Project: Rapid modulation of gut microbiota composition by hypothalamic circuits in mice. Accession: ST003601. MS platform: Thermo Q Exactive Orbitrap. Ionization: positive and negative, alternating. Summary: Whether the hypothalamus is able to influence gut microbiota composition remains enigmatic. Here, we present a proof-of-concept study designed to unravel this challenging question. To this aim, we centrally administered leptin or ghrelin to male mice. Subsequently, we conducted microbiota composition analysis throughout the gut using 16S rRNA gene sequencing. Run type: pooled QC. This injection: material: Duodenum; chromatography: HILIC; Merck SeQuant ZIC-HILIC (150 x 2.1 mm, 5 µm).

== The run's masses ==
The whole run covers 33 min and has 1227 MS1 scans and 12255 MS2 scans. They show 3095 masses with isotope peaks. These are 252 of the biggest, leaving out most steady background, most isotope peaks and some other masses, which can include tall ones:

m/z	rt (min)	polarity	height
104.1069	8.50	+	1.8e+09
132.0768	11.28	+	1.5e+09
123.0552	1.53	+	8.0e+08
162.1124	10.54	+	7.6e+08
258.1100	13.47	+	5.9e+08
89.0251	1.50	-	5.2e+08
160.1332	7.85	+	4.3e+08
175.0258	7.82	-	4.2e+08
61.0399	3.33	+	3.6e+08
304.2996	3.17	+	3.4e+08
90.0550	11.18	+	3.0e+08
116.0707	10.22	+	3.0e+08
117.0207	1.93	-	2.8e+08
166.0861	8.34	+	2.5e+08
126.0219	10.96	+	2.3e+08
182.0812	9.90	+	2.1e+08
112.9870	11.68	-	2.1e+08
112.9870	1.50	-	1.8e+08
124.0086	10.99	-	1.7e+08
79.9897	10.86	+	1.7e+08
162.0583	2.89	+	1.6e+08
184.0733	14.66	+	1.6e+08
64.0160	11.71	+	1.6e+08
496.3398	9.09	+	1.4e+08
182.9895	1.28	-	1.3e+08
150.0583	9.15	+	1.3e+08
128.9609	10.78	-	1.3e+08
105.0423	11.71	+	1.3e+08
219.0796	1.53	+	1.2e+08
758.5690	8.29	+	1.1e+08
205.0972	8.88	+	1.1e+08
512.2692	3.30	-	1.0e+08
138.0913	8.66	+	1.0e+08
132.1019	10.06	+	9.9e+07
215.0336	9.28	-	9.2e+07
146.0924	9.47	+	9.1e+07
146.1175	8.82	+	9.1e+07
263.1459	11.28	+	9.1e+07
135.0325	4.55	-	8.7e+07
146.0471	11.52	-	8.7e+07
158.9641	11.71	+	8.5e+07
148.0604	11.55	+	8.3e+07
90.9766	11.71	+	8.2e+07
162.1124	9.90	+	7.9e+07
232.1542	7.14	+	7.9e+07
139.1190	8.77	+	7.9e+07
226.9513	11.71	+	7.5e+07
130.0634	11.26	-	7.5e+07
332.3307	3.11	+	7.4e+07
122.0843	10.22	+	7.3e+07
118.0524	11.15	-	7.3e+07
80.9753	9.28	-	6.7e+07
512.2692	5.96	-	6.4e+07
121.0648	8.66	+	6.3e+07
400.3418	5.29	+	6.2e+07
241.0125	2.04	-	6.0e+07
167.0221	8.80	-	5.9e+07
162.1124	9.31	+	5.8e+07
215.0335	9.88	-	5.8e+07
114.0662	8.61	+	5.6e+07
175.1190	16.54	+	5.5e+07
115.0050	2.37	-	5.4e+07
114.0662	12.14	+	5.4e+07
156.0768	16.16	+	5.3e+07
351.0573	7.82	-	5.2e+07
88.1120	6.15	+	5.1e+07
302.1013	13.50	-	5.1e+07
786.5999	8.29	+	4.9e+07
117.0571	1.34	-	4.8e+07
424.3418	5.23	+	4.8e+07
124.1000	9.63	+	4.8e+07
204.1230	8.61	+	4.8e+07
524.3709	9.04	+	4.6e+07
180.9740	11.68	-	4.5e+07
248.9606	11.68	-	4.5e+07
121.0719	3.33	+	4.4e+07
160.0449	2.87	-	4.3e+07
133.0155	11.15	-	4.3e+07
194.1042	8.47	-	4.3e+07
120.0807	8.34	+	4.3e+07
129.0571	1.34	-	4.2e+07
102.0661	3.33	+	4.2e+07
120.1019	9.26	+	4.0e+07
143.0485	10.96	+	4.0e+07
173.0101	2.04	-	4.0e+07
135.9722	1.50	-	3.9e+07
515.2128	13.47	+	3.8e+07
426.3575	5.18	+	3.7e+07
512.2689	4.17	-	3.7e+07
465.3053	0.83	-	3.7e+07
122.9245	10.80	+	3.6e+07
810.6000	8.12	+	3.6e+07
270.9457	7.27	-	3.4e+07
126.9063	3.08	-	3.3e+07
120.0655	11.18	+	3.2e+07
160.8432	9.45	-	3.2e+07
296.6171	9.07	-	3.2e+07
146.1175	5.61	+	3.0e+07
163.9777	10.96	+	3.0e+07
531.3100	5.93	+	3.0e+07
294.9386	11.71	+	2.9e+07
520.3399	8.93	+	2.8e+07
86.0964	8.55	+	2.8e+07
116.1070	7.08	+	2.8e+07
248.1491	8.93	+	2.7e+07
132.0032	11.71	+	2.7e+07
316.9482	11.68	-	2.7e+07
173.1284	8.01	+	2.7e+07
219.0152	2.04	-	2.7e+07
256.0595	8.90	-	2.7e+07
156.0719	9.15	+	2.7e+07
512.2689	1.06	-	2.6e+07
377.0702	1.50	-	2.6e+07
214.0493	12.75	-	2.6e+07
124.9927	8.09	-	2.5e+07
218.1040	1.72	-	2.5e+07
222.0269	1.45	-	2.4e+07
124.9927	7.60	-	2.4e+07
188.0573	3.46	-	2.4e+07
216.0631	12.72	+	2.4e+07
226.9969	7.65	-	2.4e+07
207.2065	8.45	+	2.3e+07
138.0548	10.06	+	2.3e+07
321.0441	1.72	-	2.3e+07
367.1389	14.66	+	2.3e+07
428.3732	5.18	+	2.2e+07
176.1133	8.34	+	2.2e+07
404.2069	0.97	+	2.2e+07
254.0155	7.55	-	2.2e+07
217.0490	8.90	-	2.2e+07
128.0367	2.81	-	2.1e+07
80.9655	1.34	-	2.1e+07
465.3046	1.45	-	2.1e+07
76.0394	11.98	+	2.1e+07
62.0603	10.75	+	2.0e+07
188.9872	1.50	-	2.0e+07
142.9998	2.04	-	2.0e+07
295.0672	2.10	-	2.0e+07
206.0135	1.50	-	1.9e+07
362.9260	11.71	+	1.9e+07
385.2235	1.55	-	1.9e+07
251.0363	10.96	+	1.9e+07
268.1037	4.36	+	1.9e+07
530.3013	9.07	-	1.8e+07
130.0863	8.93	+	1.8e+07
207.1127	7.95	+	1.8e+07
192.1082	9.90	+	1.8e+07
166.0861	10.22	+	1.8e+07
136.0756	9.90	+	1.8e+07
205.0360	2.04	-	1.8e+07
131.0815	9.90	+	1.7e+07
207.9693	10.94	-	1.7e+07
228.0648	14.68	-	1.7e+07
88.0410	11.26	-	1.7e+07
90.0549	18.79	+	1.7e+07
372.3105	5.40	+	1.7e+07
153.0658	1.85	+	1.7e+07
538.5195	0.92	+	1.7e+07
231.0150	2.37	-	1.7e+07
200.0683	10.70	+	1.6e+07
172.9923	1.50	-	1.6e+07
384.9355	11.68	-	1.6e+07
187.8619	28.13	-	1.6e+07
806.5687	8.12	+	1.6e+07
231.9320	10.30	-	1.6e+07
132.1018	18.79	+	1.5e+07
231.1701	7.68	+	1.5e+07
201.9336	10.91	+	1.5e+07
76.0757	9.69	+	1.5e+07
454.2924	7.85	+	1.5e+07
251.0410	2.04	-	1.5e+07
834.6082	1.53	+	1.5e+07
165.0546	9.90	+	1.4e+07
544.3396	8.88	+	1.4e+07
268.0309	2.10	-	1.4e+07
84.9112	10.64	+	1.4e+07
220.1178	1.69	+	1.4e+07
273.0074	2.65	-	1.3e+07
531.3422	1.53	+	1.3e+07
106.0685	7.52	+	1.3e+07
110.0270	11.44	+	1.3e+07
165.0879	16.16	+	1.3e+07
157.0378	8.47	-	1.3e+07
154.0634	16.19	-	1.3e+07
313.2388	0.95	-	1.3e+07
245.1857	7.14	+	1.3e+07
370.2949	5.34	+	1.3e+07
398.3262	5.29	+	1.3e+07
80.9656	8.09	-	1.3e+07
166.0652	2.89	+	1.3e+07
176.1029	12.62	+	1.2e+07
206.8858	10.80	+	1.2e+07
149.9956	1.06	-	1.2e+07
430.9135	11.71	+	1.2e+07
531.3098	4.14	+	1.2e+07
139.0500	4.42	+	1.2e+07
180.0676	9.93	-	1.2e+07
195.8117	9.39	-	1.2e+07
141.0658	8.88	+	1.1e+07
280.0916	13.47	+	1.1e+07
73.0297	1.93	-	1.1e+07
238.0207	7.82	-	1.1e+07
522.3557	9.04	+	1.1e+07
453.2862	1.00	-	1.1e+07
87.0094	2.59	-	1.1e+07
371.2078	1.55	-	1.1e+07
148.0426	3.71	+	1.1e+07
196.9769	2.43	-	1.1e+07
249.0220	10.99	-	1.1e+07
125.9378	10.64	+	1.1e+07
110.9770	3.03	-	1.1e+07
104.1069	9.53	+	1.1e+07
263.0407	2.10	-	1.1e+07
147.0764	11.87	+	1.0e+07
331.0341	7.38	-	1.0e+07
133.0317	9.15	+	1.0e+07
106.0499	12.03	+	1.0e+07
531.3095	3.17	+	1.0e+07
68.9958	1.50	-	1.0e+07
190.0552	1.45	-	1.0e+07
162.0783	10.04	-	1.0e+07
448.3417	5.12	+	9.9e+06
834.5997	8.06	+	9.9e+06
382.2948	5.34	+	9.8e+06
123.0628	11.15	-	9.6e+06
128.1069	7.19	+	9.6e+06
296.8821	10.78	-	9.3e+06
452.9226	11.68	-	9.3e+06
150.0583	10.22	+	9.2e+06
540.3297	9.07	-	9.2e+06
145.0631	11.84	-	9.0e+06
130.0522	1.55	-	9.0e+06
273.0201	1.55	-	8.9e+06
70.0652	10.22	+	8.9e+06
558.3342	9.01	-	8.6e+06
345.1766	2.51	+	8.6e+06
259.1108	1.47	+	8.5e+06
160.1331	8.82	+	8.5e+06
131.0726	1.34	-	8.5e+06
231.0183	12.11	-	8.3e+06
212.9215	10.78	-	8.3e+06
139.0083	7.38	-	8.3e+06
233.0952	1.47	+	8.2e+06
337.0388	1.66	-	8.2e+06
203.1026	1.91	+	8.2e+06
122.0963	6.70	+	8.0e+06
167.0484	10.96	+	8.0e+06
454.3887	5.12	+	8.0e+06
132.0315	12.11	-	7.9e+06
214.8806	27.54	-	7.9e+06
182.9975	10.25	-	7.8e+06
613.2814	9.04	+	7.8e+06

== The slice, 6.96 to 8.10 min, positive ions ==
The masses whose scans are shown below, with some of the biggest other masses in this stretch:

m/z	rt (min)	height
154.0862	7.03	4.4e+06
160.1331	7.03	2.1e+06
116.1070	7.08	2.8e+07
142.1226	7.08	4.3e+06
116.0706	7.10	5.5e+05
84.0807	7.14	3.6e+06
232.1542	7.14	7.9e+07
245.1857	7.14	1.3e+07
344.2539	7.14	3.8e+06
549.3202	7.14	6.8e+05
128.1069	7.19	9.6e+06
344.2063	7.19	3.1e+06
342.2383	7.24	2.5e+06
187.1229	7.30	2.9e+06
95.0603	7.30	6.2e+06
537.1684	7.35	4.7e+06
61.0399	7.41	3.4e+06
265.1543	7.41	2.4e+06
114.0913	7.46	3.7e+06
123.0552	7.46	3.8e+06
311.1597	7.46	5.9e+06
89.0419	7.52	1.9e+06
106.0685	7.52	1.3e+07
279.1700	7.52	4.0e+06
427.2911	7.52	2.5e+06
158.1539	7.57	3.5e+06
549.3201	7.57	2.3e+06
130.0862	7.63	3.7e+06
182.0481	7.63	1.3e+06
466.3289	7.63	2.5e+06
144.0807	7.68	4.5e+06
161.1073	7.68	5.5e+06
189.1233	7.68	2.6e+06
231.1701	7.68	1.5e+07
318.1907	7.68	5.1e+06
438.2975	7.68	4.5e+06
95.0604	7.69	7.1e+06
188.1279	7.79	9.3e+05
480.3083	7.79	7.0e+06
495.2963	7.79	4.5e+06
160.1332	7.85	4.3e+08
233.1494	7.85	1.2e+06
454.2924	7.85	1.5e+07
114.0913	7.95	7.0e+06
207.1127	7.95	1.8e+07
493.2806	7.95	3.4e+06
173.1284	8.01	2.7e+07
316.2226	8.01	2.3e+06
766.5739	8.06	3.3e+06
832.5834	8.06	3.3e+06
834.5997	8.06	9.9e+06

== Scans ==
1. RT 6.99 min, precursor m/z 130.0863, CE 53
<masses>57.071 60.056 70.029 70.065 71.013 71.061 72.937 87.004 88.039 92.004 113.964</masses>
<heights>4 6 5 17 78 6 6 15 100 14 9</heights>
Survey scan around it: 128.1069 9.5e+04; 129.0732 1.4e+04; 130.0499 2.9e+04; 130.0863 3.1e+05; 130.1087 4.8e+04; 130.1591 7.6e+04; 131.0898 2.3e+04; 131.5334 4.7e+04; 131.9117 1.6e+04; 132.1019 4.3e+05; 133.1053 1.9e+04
Ion C6H12NO2+, likely [M+H]+ of C6H11NO2; structure open.
Peak formulas, by exact mass: 88.039: C3H6NO2+ (C3H6 lost); 71.013: C3H3O2+ (C3H9N lost); 70.065: C4H8N+ (C2H4O2 lost); 70.029: C3H4NO+ (C3H8O lost); 57.071: C4H9+ (C2H3NO2 lost)
Structure candidates for C6H11NO2 [M+H]+, most likely first: CC(C)NC(=O)C=CO (in silico), p=0.09; 3-propoxyprop-2-enamide, CCCOC=CC(N)=O, p=0.03; 3-hydroxy-N-propylprop-2-enamide, CCCNC(=O)C=CO, p=0.03; none of these, p=0.85

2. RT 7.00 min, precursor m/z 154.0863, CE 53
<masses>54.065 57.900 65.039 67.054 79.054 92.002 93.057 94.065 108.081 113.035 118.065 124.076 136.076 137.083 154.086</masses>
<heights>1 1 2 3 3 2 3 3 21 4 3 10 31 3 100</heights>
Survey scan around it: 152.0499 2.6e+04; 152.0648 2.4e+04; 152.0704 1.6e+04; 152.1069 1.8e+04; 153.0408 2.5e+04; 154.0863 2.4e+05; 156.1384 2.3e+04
Ion C8H12NO2+, likely [M+H]+ of C8H11NO2; structure open.
Peak formulas, by exact mass: 154.086: precursor; 136.076: C8H10NO+ (H2O lost); 124.076: C7H10NO+ (CH2O lost); 118.065: C8H8N+ (2 H2O lost); 108.081: C7H10N+ (CH2O2 lost); 94.065: C6H8N+ (C2H4O2 lost); 93.057: C6H7N+•; 79.054: C6H7+ (C2H5NO2 lost); 67.054: C5H7+ (C3H5NO2 lost); 65.039: C5H5+ (C3H7NO2 lost)
Structure candidates for C8H11NO2 [M+H]+, most likely first: 4-Deoxypyridoxine, Cc1ncc(CO)c(C)c1O, p=0.36; 5-(hydroxymethyl)-2,6-dimethylpyridin-3-ol, Cc1nc(C)c(CO)cc1O, p=0.04; 4-(hydroxymethyl)-2,5-dimethylpyridin-3-ol, Cc1cnc(C)c(O)c1CO, p=0.03; none of these, p=0.57

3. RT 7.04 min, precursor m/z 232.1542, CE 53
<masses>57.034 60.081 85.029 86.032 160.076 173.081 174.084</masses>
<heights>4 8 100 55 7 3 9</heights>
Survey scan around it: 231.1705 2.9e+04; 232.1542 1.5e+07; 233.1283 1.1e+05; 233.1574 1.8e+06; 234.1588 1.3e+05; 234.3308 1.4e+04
C11H21NO4, seen as [M+H]+: CAR 4:0.
Peak formulas, by exact mass: 85.029: C4H5O2+; 60.081: C3H10N+; 57.034: C3H5O+

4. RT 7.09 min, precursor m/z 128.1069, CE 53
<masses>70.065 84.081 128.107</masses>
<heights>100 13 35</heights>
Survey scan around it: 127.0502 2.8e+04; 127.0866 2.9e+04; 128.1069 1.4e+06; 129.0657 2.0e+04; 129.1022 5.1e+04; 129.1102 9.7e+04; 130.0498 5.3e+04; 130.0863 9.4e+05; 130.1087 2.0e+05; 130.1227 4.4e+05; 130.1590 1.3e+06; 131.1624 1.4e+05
Composition C7H14NO+; not identified further.
Peak formulas, by exact mass: 128.107: precursor; 84.081: C5H10N+ (C2H4O lost); 70.065: C4H8N+ (C3H6O lost)

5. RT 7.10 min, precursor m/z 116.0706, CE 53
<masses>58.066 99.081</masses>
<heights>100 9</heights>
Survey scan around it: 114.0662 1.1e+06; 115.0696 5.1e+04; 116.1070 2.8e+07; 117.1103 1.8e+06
Composition C5H10NO2+; not identified further. Possibly formed in the source.
Peak formulas, by exact mass: 58.066: C3H8N+ (C2H2O2 lost)

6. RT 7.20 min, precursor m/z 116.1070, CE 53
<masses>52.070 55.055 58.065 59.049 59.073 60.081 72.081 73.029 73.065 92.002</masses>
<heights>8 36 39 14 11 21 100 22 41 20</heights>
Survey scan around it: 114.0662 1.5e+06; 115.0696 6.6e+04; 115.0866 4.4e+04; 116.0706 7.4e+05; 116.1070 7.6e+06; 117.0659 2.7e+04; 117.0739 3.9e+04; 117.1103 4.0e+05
Composition C6H14NO+; not identified further.
Peak formulas, by exact mass: 73.065: C4H9O+ (C2H5N lost); 72.081: C4H10N+ (C2H4O lost); 60.081: C3H10N+ (C3H4O lost); 59.049: C3H7O+ (C3H7N lost); 58.065: C3H8N+ (C3H6O lost); 55.055: C4H7+ (C2H7NO lost)

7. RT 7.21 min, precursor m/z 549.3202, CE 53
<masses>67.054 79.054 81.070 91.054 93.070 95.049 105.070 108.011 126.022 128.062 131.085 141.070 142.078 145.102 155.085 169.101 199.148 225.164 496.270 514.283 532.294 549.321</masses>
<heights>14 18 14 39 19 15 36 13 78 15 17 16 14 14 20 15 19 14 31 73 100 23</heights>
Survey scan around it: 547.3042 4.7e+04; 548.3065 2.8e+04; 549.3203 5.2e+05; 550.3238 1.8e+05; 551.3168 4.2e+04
Ion C26H49N2O8S+; neutral C26H45NO8S, RDBE 5; structure open.
Peak formulas, by exact mass: 549.321: precursor; 532.294: C26H46NO8S+ (NH3 lost); 514.283: C26H44NO7S+ (H2O + NH3 lost); 225.164: C17H21+; 199.148: C15H19+; 169.101: C13H13+; 155.085: C12H11+; 145.102: C11H13+; 142.078: C11H10+•; 141.070: C11H9+; 131.085: C10H11+; 128.062: C10H8+•; 126.022: C2H8NO3S+; 108.011: C2H6NO2S+; 105.070: C8H9+; 95.049: C6H7O+; 93.070: C7H9+; 91.054: C7H7+; 81.070: C6H9+; 79.054: C6H7+; 67.054: C5H7+

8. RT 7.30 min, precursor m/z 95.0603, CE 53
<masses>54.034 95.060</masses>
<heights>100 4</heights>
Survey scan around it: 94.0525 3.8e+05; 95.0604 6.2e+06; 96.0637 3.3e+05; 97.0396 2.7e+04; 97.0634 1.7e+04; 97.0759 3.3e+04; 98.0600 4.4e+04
Composition C5H7N2+; not identified further.
Peak formulas, by exact mass: 95.060: precursor; 54.034: C3H4N+ (C2H3N lost)

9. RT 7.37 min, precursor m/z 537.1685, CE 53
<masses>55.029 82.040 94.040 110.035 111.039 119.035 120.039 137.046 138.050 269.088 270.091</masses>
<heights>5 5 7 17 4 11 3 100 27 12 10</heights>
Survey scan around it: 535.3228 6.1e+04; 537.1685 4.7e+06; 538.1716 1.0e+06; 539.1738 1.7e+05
Composition C20H25N8O10+; not identified further.
Peak formulas, by exact mass: 269.088: C10H13N4O5+; 137.046: C5H5N4O+; 119.035: C5H3N4+; 110.035: C4H4N3O+; 94.040: C4H4N3+; 82.040: C3H4N3+; 55.029: C2H3N2+

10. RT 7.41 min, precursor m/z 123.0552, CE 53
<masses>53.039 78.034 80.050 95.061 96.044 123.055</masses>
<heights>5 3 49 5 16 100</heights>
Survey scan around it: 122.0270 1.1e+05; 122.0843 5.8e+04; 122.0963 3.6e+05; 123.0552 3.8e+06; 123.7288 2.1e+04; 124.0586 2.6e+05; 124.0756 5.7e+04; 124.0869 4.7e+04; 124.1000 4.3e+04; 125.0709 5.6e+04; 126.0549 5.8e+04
C6H6N2O, seen as [M+H]+. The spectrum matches Nicotinamide, NC(=O)c1cccnc1 (MSI level 2).
Peak formulas, by exact mass: 123.055: precursor; 96.044: C5H6NO+ (HCN lost); 80.050: C5H6N+ (HNCO lost); 78.034: C5H4N+ (CH3NO lost); 53.039: C4H5+ (C2H2N2O lost)

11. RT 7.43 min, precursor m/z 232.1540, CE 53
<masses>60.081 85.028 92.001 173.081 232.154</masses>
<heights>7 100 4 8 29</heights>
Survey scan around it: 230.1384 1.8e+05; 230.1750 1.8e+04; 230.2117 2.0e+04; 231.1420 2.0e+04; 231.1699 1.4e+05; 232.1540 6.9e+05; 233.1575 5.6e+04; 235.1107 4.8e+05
Fragments are those of a acylcarnitine. Mass fits CAR 4:0, C11H21NO4, as [M+H]+.
Peak formulas, by exact mass: 232.154: precursor; 173.081: C8H13O4+ (C3H9N lost); 85.028: C4H5O2+; 60.081: C3H10N+

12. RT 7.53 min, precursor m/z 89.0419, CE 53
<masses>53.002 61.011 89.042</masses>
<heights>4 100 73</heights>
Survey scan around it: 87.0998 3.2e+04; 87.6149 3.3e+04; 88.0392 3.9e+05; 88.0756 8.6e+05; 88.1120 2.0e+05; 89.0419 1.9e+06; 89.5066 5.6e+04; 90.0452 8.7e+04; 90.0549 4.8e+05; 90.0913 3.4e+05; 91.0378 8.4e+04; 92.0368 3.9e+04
Composition C4H9S+; not identified further.
Peak formulas, by exact mass: 89.042: precursor; 61.011: C2H5S+ (C2H4 lost)

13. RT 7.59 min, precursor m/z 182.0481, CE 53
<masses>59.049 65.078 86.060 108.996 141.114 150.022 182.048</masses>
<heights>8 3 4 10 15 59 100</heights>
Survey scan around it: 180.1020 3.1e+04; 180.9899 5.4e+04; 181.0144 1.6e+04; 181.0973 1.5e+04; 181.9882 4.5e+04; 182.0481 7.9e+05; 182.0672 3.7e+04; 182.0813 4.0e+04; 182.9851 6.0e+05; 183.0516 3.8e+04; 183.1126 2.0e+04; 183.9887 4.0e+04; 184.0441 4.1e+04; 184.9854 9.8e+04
Ion C5H12NO4S+, likely [M+H]+ of C5H11NO4S; structure open.
Peak formulas, by exact mass: 182.048: precursor; 150.022: C4H8NO3S+ (CH4O lost); 108.996: C2H5O3S+ (C3H7NO lost); 86.060: C4H8NO+ (CH4O3S lost); 59.049: C3H7O+
Structure candidates for C5H11NO4S [M+H]+, most likely first: COC(C)=NCCS(=O)(=O)O (in silico), p=0.14; none of these, p=0.86

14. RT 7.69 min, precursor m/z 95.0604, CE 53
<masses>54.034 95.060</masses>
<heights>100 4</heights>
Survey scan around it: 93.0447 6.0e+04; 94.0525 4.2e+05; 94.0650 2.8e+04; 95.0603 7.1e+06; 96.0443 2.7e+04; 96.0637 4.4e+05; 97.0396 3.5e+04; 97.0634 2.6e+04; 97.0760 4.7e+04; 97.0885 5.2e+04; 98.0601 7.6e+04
Composition C5H7N2+; not identified further.
Peak formulas, by exact mass: 95.060: precursor; 54.034: C3H4N+ (C2H3N lost)

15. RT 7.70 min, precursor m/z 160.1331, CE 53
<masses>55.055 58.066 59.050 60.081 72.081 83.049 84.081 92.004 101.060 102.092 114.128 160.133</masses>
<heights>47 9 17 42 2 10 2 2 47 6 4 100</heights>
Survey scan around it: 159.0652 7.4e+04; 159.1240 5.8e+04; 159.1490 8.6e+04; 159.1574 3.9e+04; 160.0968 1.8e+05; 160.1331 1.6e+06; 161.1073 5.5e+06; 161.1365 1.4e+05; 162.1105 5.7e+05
Composition C8H18NO2+; not identified further.
Peak formulas, by exact mass: 160.133: precursor; 114.128: C7H16N+ (CH2O2 lost); 102.092: C5H12NO+ (C3H6O lost); 101.060: C5H9O2+ (C3H9N lost); 84.081: C5H10N+ (C3H8O2 lost); 83.049: C5H7O+; 72.081: C4H10N+ (C4H8O2 lost); 60.081: C3H10N+; 59.050: C3H7O+; 58.066: C3H8N+; 55.055: C4H7+

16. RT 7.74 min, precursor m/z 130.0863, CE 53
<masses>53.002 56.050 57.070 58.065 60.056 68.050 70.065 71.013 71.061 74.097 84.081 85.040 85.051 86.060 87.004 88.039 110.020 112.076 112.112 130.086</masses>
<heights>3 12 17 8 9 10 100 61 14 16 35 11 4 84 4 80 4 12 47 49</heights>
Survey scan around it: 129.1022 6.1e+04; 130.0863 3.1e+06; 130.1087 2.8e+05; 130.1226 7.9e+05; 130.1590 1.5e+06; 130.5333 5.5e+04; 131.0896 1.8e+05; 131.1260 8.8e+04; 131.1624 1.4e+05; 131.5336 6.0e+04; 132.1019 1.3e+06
Composition C6H12NO2+; not identified further.
Peak formulas, by exact mass: 130.086: precursor; 112.076: C6H10NO+ (H2O lost); 88.039: C3H6NO2+ (C3H6 lost); 86.060: C4H8NO+ (C2H4O lost); 84.081: C5H10N+ (CH2O2 lost); 74.097: C4H12N+ (C2O2 lost); 71.013: C3H3O2+ (C3H9N lost); 70.065: C4H8N+ (C2H4O2 lost); 68.050: C4H6N+ (C2H6O2 lost); 58.065: C3H8N+ (C3H4O2 lost); 57.070: C4H9+ (C2H3NO2 lost); 56.050: C3H6N+ (C3H6O2 lost)

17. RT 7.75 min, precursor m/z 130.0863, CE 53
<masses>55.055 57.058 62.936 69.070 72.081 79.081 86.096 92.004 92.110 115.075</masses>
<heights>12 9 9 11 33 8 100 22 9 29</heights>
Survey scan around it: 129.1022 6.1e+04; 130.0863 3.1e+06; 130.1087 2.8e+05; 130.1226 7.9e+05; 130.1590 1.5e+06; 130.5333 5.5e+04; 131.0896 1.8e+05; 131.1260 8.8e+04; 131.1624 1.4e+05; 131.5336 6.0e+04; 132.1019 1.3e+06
Composition C6H12NO2+; not identified further.
Peak formulas, by exact mass: 86.096: C5H12N+ (CO2 lost); 72.081: C4H10N+ (C2H2O2 lost); 69.070: C5H9+ (CH3NO2 lost); 55.055: C4H7+ (C2H5NO2 lost)

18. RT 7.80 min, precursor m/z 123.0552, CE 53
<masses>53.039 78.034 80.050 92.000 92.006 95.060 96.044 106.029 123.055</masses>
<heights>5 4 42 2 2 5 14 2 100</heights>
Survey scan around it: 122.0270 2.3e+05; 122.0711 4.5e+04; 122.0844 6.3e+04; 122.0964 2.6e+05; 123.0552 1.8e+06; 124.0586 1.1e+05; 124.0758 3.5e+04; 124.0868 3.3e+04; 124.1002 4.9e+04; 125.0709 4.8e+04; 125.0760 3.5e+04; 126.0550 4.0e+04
Putatively Nicotinamide (C6H6N2O, [M+H]+): NC(=O)c1cccnc1.
Peak formulas, by exact mass: 123.055: precursor; 106.029: C6H4NO+ (NH3 lost); 96.044: C5H6NO+ (HCN lost); 80.050: C5H6N+ (HNCO lost); 78.034: C5H4N+ (CH3NO lost); 53.039: C4H5+ (C2H2N2O lost)

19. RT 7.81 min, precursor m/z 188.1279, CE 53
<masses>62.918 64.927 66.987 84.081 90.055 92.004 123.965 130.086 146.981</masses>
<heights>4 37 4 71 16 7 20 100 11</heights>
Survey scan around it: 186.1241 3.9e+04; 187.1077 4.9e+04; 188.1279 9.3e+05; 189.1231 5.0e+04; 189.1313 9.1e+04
Ion C9H18NO3+, likely [M+H]+ of C9H17NO3; structure open.
Peak formulas, by exact mass: 130.086: C6H12NO2+ (C3H6O lost); 90.055: C3H8NO2+ (C6H10O lost); 84.081: C5H10N+
Structure candidates for C9H17NO3 [M+H]+, most likely first: CC(=O)CC(C)NC(C)(C)C(=O)O, p=0.18; CC(=O)CC(C)(C)NC(C)C(=O)O (in silico), p=0.07; none of these, p=0.75

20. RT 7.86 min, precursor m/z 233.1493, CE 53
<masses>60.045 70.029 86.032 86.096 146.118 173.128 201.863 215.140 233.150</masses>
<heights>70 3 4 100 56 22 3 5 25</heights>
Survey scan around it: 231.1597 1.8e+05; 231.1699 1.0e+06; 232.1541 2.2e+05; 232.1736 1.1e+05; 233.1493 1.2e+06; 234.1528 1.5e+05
Ion C10H21N2O4+, likely [M+H]+ of C10H20N2O4; structure open.
Peak formulas, by exact mass: 233.150: precursor; 215.140: C10H19N2O3+ (H2O lost); 173.128: C8H17N2O2+ (C2H4O2 lost); 146.118: C7H16NO2+ (C3H5NO2 lost); 86.096: C5H12N+; 60.045: C2H6NO+
Structure candidates for C10H20N2O4 [M+H]+, most likely first: CCC(C)C(NC(=O)C(N)CO)C(=O)OC (in silico), p=0.12; none of these, p=0.88

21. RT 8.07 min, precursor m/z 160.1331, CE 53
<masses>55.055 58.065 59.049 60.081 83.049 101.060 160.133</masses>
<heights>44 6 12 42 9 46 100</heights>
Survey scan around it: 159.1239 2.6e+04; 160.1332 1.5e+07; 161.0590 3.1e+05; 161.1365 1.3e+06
Composition C8H18NO2+; not identified further.
Peak formulas, by exact mass: 160.133: precursor; 101.060: C5H9O2+ (C3H9N lost); 83.049: C5H7O+; 60.081: C3H10N+; 59.049: C3H7O+; 58.065: C3H8N+; 55.055: C4H7+

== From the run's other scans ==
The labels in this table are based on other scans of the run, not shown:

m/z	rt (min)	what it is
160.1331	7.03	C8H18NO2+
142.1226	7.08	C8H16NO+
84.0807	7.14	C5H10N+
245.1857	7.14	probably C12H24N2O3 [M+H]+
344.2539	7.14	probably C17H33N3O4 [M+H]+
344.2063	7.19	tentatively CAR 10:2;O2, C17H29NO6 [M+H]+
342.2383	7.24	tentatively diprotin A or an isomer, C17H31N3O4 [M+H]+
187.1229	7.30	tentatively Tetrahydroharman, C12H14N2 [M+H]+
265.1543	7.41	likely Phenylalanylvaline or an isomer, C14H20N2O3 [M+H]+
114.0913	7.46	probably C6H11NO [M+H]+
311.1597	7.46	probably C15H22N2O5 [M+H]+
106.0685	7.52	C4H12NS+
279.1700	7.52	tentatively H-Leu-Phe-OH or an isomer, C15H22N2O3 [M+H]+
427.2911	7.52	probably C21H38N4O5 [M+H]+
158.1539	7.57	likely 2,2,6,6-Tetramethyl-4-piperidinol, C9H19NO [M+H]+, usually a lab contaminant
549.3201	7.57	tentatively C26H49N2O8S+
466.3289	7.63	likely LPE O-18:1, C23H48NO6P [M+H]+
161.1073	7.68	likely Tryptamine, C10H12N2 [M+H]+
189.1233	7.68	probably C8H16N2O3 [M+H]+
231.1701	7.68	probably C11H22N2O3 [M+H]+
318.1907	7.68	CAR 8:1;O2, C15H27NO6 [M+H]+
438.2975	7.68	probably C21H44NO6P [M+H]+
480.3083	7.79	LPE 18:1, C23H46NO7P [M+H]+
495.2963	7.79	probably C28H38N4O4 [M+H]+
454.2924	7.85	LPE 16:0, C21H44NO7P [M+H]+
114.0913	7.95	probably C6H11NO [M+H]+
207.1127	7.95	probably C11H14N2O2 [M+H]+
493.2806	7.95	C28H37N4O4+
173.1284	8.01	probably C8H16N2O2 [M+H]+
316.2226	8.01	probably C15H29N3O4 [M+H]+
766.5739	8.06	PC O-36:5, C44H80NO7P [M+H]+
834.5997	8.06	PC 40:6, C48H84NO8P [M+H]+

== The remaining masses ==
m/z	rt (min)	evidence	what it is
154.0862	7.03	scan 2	probably C8H11NO2 [M+H]+
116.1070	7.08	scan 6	C6H14NO+
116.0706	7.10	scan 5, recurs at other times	C5H10NO2+ (perhaps background, or a peak's tail)
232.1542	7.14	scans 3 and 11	putatively CAR 4:0, C11H21NO4 [M+H]+
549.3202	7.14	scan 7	C26H49N2O8S+
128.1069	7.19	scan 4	C7H14NO+
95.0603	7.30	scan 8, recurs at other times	C5H7N2+ (perhaps background, or a peak's tail)
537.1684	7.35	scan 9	C20H25N8O10+
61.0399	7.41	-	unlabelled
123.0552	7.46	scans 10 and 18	putatively Nicotinamide, C6H6N2O [M+H]+
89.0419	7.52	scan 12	C4H9S+
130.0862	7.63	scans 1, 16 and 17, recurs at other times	probably C6H11NO2 [M+H]+ (perhaps background, or a peak's tail)
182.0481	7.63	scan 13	probably C5H11NO4S [M+H]+
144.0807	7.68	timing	probably [M+H-NH3]+ of the molecule that gives 161.1073 (likely Tryptamine)
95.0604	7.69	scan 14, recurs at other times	C5H7N2+ (perhaps background, or a peak's tail)
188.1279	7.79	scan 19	probably C9H17NO3 [M+H]+
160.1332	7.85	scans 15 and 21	C8H18NO2+
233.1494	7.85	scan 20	probably C10H20N2O4 [M+H]+
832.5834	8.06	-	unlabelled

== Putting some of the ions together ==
- At 7.68 min, 2 masses probably come from one molecule, likely Tryptamine (C10H12N2): 161.1073 [M+H]+ and 144.0807 [M+H-NH3]+.